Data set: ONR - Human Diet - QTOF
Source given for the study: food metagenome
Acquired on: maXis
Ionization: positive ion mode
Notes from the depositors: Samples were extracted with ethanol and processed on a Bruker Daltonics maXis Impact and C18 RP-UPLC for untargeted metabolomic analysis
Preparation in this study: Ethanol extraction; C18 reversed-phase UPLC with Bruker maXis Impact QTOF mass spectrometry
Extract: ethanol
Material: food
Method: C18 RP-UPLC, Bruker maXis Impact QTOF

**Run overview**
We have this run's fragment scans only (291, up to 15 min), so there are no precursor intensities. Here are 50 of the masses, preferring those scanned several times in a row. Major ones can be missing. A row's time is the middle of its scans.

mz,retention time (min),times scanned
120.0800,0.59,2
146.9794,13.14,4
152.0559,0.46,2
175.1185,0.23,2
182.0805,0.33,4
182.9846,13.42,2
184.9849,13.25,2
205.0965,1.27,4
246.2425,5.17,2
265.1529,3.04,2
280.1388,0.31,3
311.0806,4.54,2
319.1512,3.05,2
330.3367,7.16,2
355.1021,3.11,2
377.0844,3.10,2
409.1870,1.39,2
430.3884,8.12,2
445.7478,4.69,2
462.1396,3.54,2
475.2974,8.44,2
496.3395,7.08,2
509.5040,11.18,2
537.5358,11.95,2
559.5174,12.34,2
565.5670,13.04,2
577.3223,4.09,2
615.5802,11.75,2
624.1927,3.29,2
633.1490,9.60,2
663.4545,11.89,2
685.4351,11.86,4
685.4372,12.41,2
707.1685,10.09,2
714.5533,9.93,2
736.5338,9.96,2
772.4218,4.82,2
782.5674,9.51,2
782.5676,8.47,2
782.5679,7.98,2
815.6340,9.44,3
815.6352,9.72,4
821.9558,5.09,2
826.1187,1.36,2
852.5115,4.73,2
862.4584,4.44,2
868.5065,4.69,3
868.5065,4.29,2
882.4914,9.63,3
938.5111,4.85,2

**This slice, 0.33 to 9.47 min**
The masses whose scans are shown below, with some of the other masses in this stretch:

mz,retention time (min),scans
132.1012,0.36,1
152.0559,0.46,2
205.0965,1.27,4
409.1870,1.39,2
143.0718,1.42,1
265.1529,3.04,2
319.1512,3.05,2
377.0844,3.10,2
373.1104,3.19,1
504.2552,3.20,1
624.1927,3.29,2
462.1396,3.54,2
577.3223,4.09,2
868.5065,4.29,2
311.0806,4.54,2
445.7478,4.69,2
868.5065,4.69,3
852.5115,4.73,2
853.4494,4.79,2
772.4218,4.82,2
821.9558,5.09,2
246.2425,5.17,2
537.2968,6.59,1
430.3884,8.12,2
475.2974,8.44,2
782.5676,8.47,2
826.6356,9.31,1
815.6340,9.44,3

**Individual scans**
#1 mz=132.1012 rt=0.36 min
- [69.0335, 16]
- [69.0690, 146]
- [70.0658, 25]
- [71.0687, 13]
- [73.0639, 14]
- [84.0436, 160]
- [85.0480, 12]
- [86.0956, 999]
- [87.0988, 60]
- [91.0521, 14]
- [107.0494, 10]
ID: Tentatively Leucine, CC(C)CC(N)C(=O)O or a related isomer (C6H13NO2, [M+H]+). Estimated probability 0.62. Class: Carboxylic acids and derivatives.
Peak assignments:
  86.0956 = C5H12N+ (CH2O2 lost)
  84.0436 = C4H6NO+
  69.0690 = C5H9+ (CH5NO2 lost)

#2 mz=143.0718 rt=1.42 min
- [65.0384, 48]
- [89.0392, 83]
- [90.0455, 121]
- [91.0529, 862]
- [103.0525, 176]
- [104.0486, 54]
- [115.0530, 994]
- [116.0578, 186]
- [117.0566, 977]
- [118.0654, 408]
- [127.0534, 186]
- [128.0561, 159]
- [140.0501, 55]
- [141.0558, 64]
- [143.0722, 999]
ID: By mass alone: 127.0534 C10H7+, 115.0530 C9H7+, 104.0486 C7H6N+.

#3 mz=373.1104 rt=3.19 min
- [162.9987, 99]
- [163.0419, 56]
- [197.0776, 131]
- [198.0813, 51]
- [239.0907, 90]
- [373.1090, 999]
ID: Ion formula probably C14H22NaO10+. Estimated probability 0.90.
Peak assignments:
  373.1090 = C14H22NaO10+ (precursor)
  239.0907 = C12H15O5+
  197.0776 = C8H14NaO4+
  162.9987 = C6H4NaO4+

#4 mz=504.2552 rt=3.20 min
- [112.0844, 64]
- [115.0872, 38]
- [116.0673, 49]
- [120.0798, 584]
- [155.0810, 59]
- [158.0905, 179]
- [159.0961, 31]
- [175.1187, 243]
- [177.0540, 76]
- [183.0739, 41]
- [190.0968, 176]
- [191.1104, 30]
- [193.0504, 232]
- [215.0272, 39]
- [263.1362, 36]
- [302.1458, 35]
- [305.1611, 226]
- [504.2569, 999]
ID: By mass alone: 155.0810 C7H11N2O2+, 120.0798 C8H10N+. Commonly read as 120.0798 (phenylalanine immonium), though other structures fit.

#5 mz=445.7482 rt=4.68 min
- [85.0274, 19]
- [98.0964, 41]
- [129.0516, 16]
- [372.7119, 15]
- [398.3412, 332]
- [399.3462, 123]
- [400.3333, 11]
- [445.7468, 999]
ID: By mass alone: 98.0964 C6H12N+, 85.0274 C4H5O2+.

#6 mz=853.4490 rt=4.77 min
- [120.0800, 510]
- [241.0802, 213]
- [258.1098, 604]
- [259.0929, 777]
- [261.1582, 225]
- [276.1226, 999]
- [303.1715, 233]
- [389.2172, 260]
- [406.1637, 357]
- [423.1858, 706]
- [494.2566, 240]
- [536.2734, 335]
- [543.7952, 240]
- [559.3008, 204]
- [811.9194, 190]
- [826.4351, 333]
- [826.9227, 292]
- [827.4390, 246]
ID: Losses from the precursor: HCN to 826.4351. By mass alone: 120.0800 C8H10N+. Commonly read as 120.0800 (phenylalanine immonium), though other structures fit.

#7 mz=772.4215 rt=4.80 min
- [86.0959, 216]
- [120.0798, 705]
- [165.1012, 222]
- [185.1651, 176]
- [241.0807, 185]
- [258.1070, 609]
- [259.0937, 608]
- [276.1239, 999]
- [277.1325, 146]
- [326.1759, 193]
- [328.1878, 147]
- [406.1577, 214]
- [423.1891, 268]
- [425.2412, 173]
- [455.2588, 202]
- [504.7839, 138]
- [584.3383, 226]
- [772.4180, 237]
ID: By mass alone: 165.1012 C9H13N2O+, 120.0798 C8H10N+, 86.0959 C5H12N+. Commonly read as 120.0798 (phenylalanine immonium), 86.0959 (leucine or isoleucine immonium), though other structures fit.

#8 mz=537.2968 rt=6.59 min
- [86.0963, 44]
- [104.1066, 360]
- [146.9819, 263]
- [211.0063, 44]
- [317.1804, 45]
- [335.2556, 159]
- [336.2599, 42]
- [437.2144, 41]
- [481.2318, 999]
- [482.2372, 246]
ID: Losses from the precursor: C4H8 to 481.2318. By mass alone: 104.1066 C5H14NO+. Commonly read as 104.1066 (choline), though other structures fit.

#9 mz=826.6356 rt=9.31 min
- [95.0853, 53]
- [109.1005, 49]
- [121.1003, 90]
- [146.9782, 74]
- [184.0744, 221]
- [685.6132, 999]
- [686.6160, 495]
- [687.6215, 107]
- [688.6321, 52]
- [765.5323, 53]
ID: The ion is C47H89NO8P+.

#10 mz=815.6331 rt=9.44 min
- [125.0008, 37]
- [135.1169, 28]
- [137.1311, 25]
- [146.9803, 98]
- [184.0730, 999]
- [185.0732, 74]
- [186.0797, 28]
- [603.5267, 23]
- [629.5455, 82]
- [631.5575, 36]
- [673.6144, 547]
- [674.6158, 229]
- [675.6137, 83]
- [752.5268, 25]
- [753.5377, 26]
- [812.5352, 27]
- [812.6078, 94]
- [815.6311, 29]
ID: Ion formula probably C46H89NO8P+. Estimated probability 0.84. Class: Glycerophospholipids. The selected precursor is its M+1 isotope peak.

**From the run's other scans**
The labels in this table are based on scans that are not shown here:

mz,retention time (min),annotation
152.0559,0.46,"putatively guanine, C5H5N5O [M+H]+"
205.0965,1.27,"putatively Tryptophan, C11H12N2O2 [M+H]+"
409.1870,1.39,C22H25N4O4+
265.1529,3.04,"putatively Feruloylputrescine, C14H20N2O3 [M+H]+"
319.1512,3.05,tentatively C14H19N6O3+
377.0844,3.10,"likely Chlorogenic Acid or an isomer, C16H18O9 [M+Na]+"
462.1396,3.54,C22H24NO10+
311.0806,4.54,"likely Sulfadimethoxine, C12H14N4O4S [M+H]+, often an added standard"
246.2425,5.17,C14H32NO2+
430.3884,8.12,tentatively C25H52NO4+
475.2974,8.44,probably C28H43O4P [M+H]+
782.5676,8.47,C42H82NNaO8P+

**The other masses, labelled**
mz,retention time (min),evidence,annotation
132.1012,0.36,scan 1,"tentatively Leucine or an isomer, C6H13NO2 [M+H]+"
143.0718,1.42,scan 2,unlabelled
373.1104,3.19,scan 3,tentatively C14H22NaO10+
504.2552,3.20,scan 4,unlabelled
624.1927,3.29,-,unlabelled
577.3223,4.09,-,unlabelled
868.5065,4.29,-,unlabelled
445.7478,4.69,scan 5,unlabelled
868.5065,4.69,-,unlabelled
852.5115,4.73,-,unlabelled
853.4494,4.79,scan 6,unlabelled
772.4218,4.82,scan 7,unlabelled
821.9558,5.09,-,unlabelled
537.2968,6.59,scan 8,unlabelled
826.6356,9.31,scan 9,probably C47H89NO8P+
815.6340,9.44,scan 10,perhaps an isotope peak of C46H89NO8P+